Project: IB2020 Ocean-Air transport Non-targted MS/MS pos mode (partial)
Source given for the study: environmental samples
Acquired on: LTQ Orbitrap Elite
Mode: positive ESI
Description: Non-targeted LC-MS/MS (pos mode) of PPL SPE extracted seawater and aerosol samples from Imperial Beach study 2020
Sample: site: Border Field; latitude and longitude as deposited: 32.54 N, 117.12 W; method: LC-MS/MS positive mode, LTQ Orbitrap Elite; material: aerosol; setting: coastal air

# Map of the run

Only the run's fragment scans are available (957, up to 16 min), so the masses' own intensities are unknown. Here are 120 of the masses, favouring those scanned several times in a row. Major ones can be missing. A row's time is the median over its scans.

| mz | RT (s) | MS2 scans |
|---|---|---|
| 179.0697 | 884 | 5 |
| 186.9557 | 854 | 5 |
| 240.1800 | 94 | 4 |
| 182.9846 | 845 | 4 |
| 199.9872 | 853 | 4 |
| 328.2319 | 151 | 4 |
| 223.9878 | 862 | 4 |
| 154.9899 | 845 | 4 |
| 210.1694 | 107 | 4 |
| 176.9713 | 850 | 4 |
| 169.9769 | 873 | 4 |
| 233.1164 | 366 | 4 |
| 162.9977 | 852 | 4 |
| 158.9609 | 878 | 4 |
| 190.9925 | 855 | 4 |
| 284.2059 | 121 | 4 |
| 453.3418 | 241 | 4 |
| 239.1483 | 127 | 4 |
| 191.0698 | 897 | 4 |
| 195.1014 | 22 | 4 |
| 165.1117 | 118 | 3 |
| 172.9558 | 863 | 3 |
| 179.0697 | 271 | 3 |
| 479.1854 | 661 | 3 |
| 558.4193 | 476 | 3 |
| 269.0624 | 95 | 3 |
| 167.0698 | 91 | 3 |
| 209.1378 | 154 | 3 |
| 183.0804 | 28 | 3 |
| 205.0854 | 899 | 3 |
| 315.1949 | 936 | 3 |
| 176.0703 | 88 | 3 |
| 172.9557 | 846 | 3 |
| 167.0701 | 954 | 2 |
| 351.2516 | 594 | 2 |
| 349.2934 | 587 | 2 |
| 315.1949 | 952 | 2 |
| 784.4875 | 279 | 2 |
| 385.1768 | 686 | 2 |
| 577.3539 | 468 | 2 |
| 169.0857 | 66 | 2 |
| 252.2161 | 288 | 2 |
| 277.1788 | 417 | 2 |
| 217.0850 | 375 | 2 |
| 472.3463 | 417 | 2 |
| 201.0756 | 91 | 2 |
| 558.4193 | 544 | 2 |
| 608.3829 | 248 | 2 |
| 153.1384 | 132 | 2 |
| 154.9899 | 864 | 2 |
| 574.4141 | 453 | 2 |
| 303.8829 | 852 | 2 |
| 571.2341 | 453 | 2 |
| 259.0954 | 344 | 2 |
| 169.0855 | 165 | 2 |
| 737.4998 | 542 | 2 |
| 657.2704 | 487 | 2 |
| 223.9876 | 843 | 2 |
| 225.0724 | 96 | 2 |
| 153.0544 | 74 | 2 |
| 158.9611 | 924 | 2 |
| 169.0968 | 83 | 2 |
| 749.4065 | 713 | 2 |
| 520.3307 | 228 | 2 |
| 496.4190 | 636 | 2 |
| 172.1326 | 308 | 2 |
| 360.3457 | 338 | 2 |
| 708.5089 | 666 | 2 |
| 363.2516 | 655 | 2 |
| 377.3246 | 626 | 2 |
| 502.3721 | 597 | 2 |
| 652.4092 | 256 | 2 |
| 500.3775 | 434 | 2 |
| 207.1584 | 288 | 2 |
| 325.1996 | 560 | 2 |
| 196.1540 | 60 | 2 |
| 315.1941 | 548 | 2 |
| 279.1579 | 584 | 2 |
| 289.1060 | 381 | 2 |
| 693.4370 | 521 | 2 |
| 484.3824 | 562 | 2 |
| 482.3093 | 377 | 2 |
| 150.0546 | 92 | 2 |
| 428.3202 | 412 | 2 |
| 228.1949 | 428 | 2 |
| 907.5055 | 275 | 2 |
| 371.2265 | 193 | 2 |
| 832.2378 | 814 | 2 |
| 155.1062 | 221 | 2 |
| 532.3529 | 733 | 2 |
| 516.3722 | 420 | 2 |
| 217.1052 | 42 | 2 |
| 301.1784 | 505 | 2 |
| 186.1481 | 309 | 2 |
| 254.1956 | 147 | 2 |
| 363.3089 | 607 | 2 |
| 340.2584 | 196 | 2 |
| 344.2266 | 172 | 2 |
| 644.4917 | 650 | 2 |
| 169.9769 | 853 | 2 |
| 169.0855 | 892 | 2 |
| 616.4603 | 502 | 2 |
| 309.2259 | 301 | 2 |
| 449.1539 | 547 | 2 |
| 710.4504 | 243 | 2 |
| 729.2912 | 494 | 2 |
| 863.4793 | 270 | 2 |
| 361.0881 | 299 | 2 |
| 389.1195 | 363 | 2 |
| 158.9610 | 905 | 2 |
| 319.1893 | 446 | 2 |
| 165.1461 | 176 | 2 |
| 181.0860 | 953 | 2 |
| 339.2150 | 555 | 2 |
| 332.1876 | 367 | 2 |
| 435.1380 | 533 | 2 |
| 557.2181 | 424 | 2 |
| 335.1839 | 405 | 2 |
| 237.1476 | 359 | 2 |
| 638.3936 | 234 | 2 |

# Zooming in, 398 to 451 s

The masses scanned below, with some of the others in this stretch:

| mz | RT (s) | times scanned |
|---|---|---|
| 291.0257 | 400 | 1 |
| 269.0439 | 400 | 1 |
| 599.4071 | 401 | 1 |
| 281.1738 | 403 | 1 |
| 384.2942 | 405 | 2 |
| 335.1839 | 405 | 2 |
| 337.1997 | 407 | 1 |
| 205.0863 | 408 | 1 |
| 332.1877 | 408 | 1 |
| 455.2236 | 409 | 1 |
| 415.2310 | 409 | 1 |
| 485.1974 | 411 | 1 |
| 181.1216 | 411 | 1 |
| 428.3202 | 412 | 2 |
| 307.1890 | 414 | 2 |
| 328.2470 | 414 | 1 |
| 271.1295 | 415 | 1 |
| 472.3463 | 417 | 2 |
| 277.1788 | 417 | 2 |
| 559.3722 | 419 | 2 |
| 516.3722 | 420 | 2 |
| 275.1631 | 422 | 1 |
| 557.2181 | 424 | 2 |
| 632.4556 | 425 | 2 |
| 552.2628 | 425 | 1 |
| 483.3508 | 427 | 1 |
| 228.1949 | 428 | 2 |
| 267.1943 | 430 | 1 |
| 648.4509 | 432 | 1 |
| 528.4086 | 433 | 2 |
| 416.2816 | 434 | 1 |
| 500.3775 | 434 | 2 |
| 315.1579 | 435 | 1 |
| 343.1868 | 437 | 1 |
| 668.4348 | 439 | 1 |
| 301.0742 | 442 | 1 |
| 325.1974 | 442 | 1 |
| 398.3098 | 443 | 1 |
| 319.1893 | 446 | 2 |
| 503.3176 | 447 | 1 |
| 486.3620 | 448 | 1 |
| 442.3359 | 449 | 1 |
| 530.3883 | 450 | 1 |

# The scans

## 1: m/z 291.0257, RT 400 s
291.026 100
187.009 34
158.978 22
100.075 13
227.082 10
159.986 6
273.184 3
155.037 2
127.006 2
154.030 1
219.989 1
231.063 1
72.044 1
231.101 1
Best ion formula, uncertain: C8H16N2NaO2S3+.
Peaks: 291.026 C8H16N2NaO2S3+ precursor; 227.082 C8H16N2NaO2S+ (loss of S2); 159.986 C3H7NNaOS2+; 100.075 C5H10NO+

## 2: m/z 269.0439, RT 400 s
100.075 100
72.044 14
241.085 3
Low-mass fragments fit 100.075 C5H10NO+, 72.044 C3H6NO+.

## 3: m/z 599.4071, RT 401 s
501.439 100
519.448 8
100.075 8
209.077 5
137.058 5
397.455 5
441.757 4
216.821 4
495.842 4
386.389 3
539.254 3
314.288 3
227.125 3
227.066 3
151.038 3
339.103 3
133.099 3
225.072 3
C32H59N2O6S+; most likely C32H58N2O6S as [M+H]+. No structure assigned. This scan alone may not settle the call.
Peaks: 501.439 C32H57N2O2+ (loss of H2O4S); 100.075 C5H10NO+
Structure candidates for C32H58N2O6S [M+H]+, most likely first: CC(=O)NCCCNC1CCC2(C)C(C1)CC(O)C1C2CCC2(C)C(C(C)CCC(OS(=O)(=O)O)C(C)C)CCC12 (in silico), p=0.10; not listed, p=0.90

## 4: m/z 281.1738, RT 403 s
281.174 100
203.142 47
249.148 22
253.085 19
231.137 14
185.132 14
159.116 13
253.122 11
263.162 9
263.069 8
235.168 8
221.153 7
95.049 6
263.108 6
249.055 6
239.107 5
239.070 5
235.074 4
C16H25O4+; most likely C16H24O4 as [M+H]+. No structure assigned.
Peaks: 281.174 C16H25O4+ precursor; 249.148 C15H21O3+ (loss of CH4O); 235.168 C15H23O2+ (loss of CH2O2); 231.137 C15H19O2+; 221.153 C14H21O2+ (loss of C2H4O2); 203.142 C14H19O+ (loss of C2H6O3); 185.132 C14H17+; 159.116 C12H15+; 95.049 C6H7O+

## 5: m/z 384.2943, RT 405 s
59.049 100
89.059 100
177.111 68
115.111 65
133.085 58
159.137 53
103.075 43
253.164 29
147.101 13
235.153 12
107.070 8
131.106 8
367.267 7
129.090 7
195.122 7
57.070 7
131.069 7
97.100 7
C18H42NO7+; most likely C18H38O7 as [M+NH4]+. No structure assigned.
Peaks: 367.267 C18H39O7+ (loss of NH3); 253.164 C11H25O6+; 195.122 C8H19O5+; 177.111 C8H17O4+; 159.137 C9H19O2+; 147.101 C7H15O3+; 133.085 C6H13O3+; 131.106 C7H15O2+; 131.069 C6H11O3+; 129.090 C7H13O2+; 115.111 C7H15O+; 107.070 C4H11O3+; 103.075 C5H11O2+; 97.100 C7H13+; 89.059 C4H9O2+; 59.049 C3H7O+; 57.070 C4H9+

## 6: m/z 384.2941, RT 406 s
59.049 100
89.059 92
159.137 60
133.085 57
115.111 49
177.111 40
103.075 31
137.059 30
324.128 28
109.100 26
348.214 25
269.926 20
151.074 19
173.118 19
C18H42NO7+; most likely C18H38O7 as [M+NH4]+. No structure assigned. Likely class: Organooxygen compounds. This scan alone may not settle the call.
Peaks: 177.111 C8H17O4+; 159.137 C9H19O2+; 151.074 C9H11O2+; 137.059 C8H9O2+; 133.085 C6H13O3+; 115.111 C7H15O+; 109.100 C8H13+; 103.075 C5H11O2+; 89.059 C4H9O2+; 59.049 C3H7O+

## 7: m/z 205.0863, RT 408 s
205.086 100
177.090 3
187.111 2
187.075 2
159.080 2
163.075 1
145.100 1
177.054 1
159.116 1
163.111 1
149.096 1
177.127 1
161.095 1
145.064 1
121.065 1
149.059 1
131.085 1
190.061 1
Precursor loses H2O to 187.075, CO to 177.090, C2H2O to 163.075, CH2O2 to 159.080. Low-mass fragments fit 149.096 C10H13O+, 145.100 C11H13+, 131.085 C10H11+, 121.065 C8H9O+.

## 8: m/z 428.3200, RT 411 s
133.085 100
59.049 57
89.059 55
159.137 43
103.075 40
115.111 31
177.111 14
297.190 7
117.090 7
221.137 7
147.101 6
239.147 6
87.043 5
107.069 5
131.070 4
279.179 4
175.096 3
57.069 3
C20H46NO8+; most likely C20H42O8 as [M+NH4]+. No structure assigned. Likely class: Organooxygen compounds.
Peaks: 297.190 C13H29O7+; 239.147 C10H23O6+; 221.137 C10H21O5+; 177.111 C8H17O4+; 159.137 C9H19O2+; 147.101 C7H15O3+; 133.085 C6H13O3+; 117.090 C6H13O2+; 115.111 C7H15O+; 107.069 C4H11O3+; 103.075 C5H11O2+; 89.059 C4H9O2+; 87.043 C4H7O2+; 59.049 C3H7O+

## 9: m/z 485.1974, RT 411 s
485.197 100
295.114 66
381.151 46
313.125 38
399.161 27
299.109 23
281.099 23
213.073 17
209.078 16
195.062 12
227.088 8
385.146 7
C21H34NaO11+; most likely C21H34O11 as [M+Na]+. No structure assigned. Likely class: Carboxylic acids and derivatives.
Peaks: 485.197 C21H34NaO11+ precursor; 399.161 C17H28NaO9+ (loss of C4H6O2); 385.146 C16H26NaO9+; 381.151 C17H26NaO8+; 313.125 C13H22NaO7+; 299.109 C12H20NaO7+; 295.114 C13H20NaO6+; 281.099 C12H18NaO6+; 227.088 C9H16NaO5+; 213.073 C8H14NaO5+; 209.078 C9H14NaO4+; 195.062 C8H12NaO4+
Structure candidates for C21H34O11 [M+Na]+, most likely first: COC(=O)CC(C)OC(=O)CC(C)OC(=O)CC(C)OC(=O)CC(C)OC(=O)CC(C)O (in silico), p=0.20; not listed, p=0.80

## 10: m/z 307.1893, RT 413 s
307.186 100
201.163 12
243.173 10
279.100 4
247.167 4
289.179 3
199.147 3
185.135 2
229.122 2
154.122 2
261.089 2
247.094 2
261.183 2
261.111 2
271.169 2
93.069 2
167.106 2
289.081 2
Precursor loses H2O to 289.179, CH2O2 to 261.183, C2H4O2 to 247.167, CH2O2 + H2O to 243.173. Low-mass fragments fit 154.122 C9H16NO+, 93.069 C7H9+.

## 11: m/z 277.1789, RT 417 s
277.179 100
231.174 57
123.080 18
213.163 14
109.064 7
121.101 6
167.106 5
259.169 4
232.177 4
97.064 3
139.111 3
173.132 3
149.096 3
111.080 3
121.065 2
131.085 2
[M+H]+ of C17H24O3; best candidate, uncertain: 13-Keto-8(14)-Podocarpen-18-oic acid, CC1(C(=O)O)CCCC2(C)C3CCC(=O)C=C3CCC12.
Peaks: 277.179 C17H25O3+ precursor; 259.169 C17H23O2+ (loss of H2O); 231.174 C16H23O+ (loss of CH2O2); 213.163 C16H21+ (loss of CH2O2 + H2O); 173.132 C13H17+; 167.106 C10H15O2+; 149.096 C10H13O+; 139.111 C9H15O+; 123.080 C8H11O+; 121.101 C9H13+; 111.080 C7H11O+; 109.064 C7H9O+; 97.064 C6H9O+
Structure candidates for C17H24O3 [M+H]+, most likely first: 13-Keto-8(14)-Podocarpen-18-oic acid, CC1(C(=O)O)CCCC2(C)C3CCC(=O)C=C3CCC12, p=0.59; CC1(C(=O)O)CCC2C(CCC3=CC(=O)CCC32C)C1, p=0.04; CC(C)=C1CC(C)(C(=O)O)C23CCCC12CC(=O)CC3, p=0.03; not listed, p=0.34

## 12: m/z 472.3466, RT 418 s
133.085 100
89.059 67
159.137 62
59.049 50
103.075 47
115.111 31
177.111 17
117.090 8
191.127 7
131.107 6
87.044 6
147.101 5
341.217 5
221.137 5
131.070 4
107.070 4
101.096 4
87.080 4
C22H50NO9+; most likely C22H46O9 as [M+NH4]+. No structure assigned. Likely class: Organooxygen compounds.
Peaks: 221.137 C10H21O5+; 191.127 C9H19O4+; 177.111 C8H17O4+; 159.137 C9H19O2+; 147.101 C7H15O3+; 133.085 C6H13O3+; 131.107 C7H15O2+; 117.090 C6H13O2+; 115.111 C7H15O+; 103.075 C5H11O2+; 89.059 C4H9O2+; 87.044 C4H7O2+; 59.049 C3H7O+

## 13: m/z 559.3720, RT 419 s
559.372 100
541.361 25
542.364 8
Best ion formula, uncertain: C32H51N2O6+.
Peaks: 559.372 C32H51N2O6+ precursor; 541.361 C32H49N2O5+ (loss of H2O)
Structure candidates for C32H50N2O6 [M+H]+, most likely first: CC1CC(C)CC(C)C(O)C(C#N)=CC=CCC(C2CCCC2C(=O)N2CCOCC2)OC(=O)CC(O)C(C)C1, p=0.12; CC1(C)CC(C(CC(=O)O)NC(=O)CON=C2C=C3CCC4C(CCC5(C)C4CCC5(C)O)C3(C)CC2)CCO1, p=0.04; not listed, p=0.84

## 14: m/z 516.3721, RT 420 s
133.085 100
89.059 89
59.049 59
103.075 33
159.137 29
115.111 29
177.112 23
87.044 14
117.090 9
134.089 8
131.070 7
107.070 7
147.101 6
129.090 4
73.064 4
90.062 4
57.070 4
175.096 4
C24H54NO10+; most likely C24H50O10 as [M+NH4]+. No structure assigned.
Peaks: 177.112 C8H17O4+; 159.137 C9H19O2+; 147.101 C7H15O3+; 133.085 C6H13O3+; 131.070 C6H11O3+; 129.090 C7H13O2+; 117.090 C6H13O2+; 115.111 C7H15O+; 107.070 C4H11O3+; 103.075 C5H11O2+; 89.059 C4H9O2+; 87.044 C4H7O2+; 59.049 C3H7O+

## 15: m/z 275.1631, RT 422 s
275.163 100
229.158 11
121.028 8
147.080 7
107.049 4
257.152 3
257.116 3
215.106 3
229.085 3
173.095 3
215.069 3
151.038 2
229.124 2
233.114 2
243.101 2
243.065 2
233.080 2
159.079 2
C17H23O3+; most likely C17H22O3 as [M+H]+. No structure assigned.
Peaks: 275.163 C17H23O3+ precursor; 257.152 C17H21O2+ (loss of H2O); 229.158 C16H21O+ (loss of CH2O2); 215.106 C14H15O2+ (loss of C3H8O); 173.095 C12H13O+; 159.079 C11H11O+; 151.038 C8H7O3+; 147.080 C10H11O+; 121.028 C7H5O2+; 107.049 C7H7O+
Structure candidates for C17H22O3 [M+H]+, most likely first: Podocarpic acid, CC1(C(=O)O)CCCC2(C)c3cc(O)ccc3CCC12, p=0.40; 13-Hydroxy-8,11,13-podocarpatrien-18-oic acid, CC1(C(=O)O)CCCC2(C)c3ccc(O)cc3CCC12, p=0.09; not listed, p=0.51

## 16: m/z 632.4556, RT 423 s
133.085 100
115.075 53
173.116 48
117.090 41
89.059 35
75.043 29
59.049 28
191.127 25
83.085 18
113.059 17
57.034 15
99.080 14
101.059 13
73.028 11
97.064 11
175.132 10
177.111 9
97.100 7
C30H66NO12+; most likely C30H62O12 as [M+NH4]+. No structure assigned.
Peaks: 191.127 C9H19O4+; 177.111 C8H17O4+; 175.132 C9H19O3+; 173.116 C9H17O3+; 133.085 C6H13O3+; 117.090 C6H13O2+; 115.075 C6H11O2+; 113.059 C6H9O2+; 101.059 C5H9O2+; 99.080 C6H11O+; 97.100 C7H13+; 97.064 C6H9O+; 89.059 C4H9O2+; 83.085 C6H11+; 75.043 C3H7O2+; 73.028 C3H5O2+; 59.049 C3H7O+; 57.034 C3H5O+

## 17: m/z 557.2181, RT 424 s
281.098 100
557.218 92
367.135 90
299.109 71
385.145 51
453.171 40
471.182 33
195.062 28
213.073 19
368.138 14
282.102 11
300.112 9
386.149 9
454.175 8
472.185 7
Likely CC(O)CC(=O)OC(C)CC(=O)OC(C)CC(=O)OC(C)CC(=O)OC(C)CC(=O)OC(C)CC(=O)O (C24H38O13, [M+Na]+). Likely class: Carboxylic acids and derivatives.
Peaks: 557.218 C24H38NaO13+ precursor; 471.182 C20H32NaO11+ (loss of C4H6O2); 453.171 C20H30NaO10+; 385.145 C16H26NaO9+; 367.135 C16H24NaO8+; 299.109 C12H20NaO7+; 281.098 C12H18NaO6+; 213.073 C8H14NaO5+; 195.062 C8H12NaO4+
Structure candidates for C24H38O13 [M+Na]+, most likely first: CC(O)CC(=O)OC(C)CC(=O)OC(C)CC(=O)OC(C)CC(=O)OC(C)CC(=O)OC(C)CC(=O)O, p=0.79; not listed, p=0.21

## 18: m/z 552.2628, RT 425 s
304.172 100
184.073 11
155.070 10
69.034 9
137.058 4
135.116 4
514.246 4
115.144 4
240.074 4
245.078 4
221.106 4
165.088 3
Comes out with scan 17, and together they fit one molecule, C24H38O13, as [M+Na]+ there and [M+NH4]+ here. The ion is then C24H42NO13+.

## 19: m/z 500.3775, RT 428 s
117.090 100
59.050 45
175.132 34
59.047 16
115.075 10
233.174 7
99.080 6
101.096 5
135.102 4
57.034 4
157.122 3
Likely PPG (8), CC(O)COC(C)COC(C)COC(C)COC(C)COC(C)COC(C)COC(C)CO (C24H50O9, [M+NH4]+).
Peaks: 233.174 C12H25O4+; 175.132 C9H19O3+; 117.090 C6H13O2+; 115.075 C6H11O2+; 101.096 C6H13O+; 99.080 C6H11O+; 59.050 C3H7O+
Structure candidates for C24H50O9 [M+NH4]+, most likely first: PPG (8), CC(O)COC(C)COC(C)COC(C)COC(C)COC(C)COC(C)COC(C)CO, p=0.85; not listed, p=0.15

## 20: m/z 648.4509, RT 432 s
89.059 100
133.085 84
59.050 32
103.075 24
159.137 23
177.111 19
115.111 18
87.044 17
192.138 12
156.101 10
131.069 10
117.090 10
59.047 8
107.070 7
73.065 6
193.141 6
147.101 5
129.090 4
C30H66NO13+; most likely C30H62O13 as [M+NH4]+. No structure assigned. Likely class: Organooxygen compounds.
Peaks: 192.138 C12H18NO+; 177.111 C8H17O4+; 159.137 C9H19O2+; 156.101 C8H14NO2+; 147.101 C7H15O3+; 133.085 C6H13O3+; 131.069 C6H11O3+; 129.090 C7H13O2+; 117.090 C6H13O2+; 115.111 C7H15O+; 107.070 C4H11O3+; 103.075 C5H11O2+; 89.059 C4H9O2+; 87.044 C4H7O2+; 73.065 C4H9O+; 59.050 C3H7O+

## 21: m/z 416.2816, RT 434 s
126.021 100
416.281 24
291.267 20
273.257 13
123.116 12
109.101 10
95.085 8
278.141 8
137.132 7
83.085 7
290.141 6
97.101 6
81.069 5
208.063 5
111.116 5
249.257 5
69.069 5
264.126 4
A weak lead: FA 20:2 amide of taurine, C22H41NO4S, [M+H]+.
Peaks: 416.281 C22H42NO4S+ precursor; 291.267 C20H35O+; 290.141 C13H24NO4S+; 278.141 C12H24NO4S+; 273.257 C20H33+; 264.126 C11H22NO4S+; 249.257 C18H33+; 208.063 C7H14NO4S+; 137.132 C10H17+; 126.021 C2H8NO3S+; 123.116 C9H15+; 111.116 C8H15+; 109.101 C8H13+; 97.101 C7H13+; 95.085 C7H11+; 83.085 C6H11+; 81.069 C6H9+; 69.069 C5H9+

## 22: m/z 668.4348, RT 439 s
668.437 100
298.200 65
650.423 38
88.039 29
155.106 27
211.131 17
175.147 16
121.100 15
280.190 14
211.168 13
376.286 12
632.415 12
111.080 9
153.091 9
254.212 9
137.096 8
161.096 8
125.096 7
The ion is C36H62NO10+.
Peaks: 668.437 C36H62NO10+ precursor; 650.423 C36H60NO9+ (loss of H2O); 298.200 C16H28NO4+; 280.190 C16H26NO3+; 211.168 C13H23O2+; 211.131 C12H19O3+; 175.147 C13H19+; 161.096 C11H13O+; 155.106 C9H15O2+; 153.091 C9H13O2+; 137.096 C9H13O+; 125.096 C8H13O+; 121.100 C9H13+; 111.080 C7H11O+; 88.039 C3H6NO2+

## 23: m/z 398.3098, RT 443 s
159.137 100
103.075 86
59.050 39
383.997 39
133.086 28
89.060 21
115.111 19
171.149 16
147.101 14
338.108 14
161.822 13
C19H44NO7+; most likely C19H40O7 as [M+NH4]+. No structure assigned. Likely class: Organooxygen compounds.
Peaks: 159.137 C9H19O2+; 147.101 C7H15O3+; 133.086 C6H13O3+; 115.111 C7H15O+; 103.075 C5H11O2+; 89.060 C4H9O2+; 59.050 C3H7O+

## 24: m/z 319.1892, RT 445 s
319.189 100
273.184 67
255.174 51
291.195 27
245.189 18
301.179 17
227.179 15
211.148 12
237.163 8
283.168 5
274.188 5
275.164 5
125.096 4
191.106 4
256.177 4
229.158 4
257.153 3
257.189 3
The ion is C19H27O4+.
Peaks: 319.189 C19H27O4+ precursor; 301.179 C19H25O3+ (loss of H2O); 291.195 C18H27O3+ (loss of CO); 283.168 C19H23O2+ (loss of 2 H2O); 275.164 C17H23O3+ (loss of C2H4O); 273.184 C18H25O2+ (loss of CH2O2); 257.189 C18H25O+ (loss of CH2O3); 257.153 C17H21O2+ (loss of C2H6O2); 255.174 C18H23O+ (loss of CH2O2 + H2O); 245.189 C17H25O+ (loss of C2H2O3); 237.163 C18H21+; 229.158 C16H21O+ (loss of C3H6O3); 227.179 C17H23+ (loss of C2H4O4); 211.148 C16H19+; 191.106 C12H15O2+; 125.096 C8H13O+

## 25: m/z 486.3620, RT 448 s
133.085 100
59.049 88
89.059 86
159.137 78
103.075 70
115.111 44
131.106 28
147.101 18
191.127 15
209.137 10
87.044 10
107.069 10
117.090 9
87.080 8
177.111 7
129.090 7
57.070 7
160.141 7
C23H52NO9+; most likely C23H48O9 as [M+NH4]+. No structure assigned. Likely class: Organooxygen compounds.
Peaks: 209.137 C9H21O5+; 191.127 C9H19O4+; 177.111 C8H17O4+; 159.137 C9H19O2+; 147.101 C7H15O3+; 133.085 C6H13O3+; 131.106 C7H15O2+; 129.090 C7H13O2+; 117.090 C6H13O2+; 115.111 C7H15O+; 107.069 C4H11O3+; 103.075 C5H11O2+; 89.059 C4H9O2+; 87.080 C5H11O+; 87.044 C4H7O2+; 59.049 C3H7O+; 57.070 C4H9+

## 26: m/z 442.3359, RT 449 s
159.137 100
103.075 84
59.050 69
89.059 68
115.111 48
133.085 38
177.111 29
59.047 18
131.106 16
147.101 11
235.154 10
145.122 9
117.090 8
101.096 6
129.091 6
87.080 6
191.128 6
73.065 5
C21H48NO8+; most likely C21H44O8 as [M+NH4]+. No structure assigned. Likely class: Organooxygen compounds.
Peaks: 235.154 C11H23O5+; 191.128 C9H19O4+; 177.111 C8H17O4+; 159.137 C9H19O2+; 147.101 C7H15O3+; 145.122 C8H17O2+; 133.085 C6H13O3+; 131.106 C7H15O2+; 129.091 C7H13O2+; 117.090 C6H13O2+; 115.111 C7H15O+; 103.075 C5H11O2+; 101.096 C6H13O+; 89.059 C4H9O2+; 87.080 C5H11O+; 73.065 C4H9O+; 59.050 C3H7O+

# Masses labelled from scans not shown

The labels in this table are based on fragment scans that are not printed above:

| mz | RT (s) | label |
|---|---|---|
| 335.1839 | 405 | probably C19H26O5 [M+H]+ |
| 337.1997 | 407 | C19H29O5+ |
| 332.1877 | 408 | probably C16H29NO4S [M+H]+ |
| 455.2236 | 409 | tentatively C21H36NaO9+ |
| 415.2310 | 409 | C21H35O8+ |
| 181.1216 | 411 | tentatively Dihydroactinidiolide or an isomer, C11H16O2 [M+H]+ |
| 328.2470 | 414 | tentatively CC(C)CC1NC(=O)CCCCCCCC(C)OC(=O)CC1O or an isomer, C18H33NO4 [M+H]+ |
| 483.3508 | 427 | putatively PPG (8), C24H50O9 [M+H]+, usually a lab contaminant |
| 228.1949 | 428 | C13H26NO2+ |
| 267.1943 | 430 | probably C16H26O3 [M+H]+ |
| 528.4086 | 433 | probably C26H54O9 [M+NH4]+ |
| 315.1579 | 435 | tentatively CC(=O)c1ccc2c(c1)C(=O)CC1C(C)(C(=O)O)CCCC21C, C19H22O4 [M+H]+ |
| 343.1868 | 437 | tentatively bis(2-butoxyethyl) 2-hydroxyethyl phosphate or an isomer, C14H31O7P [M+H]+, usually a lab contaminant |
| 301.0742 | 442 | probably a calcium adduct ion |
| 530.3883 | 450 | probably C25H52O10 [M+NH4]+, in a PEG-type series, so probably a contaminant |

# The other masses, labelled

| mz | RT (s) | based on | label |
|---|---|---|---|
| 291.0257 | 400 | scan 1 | tentatively C8H16N2NaO2S3+ |
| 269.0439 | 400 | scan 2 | no label |
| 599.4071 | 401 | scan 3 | probably C32H58N2O6S [M+H]+ |
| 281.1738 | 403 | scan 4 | probably C16H24O4 [M+H]+ |
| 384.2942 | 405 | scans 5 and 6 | probably C18H38O7 [M+NH4]+ |
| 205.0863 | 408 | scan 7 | no label |
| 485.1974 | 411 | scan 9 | probably C21H34O11 [M+Na]+ |
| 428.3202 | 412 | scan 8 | probably C20H42O8 [M+NH4]+ |
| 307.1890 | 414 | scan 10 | no label |
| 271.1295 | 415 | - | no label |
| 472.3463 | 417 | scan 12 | probably C22H46O9 [M+NH4]+ |
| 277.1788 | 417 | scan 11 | tentatively 13-Keto-8(14)-Podocarpen-18-oic acid, C17H24O3 [M+H]+ |
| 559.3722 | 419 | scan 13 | tentatively C32H51N2O6+ |
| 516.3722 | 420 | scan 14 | probably C24H50O10 [M+NH4]+ |
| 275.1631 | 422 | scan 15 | probably C17H22O3 [M+H]+ |
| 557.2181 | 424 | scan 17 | likely CC(O)CC(=O)OC(C)CC(=O)OC(C)CC(=O)OC(C)CC(=O)OC(C)CC(=O)OC(C)CC(=O)O, C24H38O13 [M+Na]+, usually a lab contaminant |
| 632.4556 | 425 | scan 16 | probably C30H62O12 [M+NH4]+ |
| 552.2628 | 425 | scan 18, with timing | probably [M+NH4]+ of the molecule that gives 557.2181 (C24H38O13), usually a lab contaminant |
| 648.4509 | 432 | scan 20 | probably C30H62O13 [M+NH4]+ |
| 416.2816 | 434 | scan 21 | tentatively FA 20:2 amide of taurine, C22H41NO4S [M+H]+ |
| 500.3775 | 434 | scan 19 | likely PPG (8), C24H50O9 [M+NH4]+, usually a lab contaminant |
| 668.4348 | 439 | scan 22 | C36H62NO10+ |
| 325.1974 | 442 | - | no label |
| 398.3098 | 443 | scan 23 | probably C19H40O7 [M+NH4]+, in a PEG-type series, so probably a contaminant |
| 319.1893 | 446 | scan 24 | C19H27O4+ |
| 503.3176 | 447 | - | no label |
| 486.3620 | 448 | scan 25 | probably C23H48O9 [M+NH4]+, in a PEG-type series, so probably a contaminant |
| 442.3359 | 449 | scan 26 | probably C21H44O8 [M+NH4]+, in a PEG-type series, so probably a contaminant |

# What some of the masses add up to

- At 424 s, 2 masses probably come from one molecule, likely CC(O)CC(=O)OC(C)CC(=O)OC(C)CC(=O)OC(C)CC(=O)OC(C)CC(=O)OC(C)CC(=O)O (C24H38O13), usually a lab contaminant: 557.2181 [M+Na]+ and 552.2628 [M+NH4]+.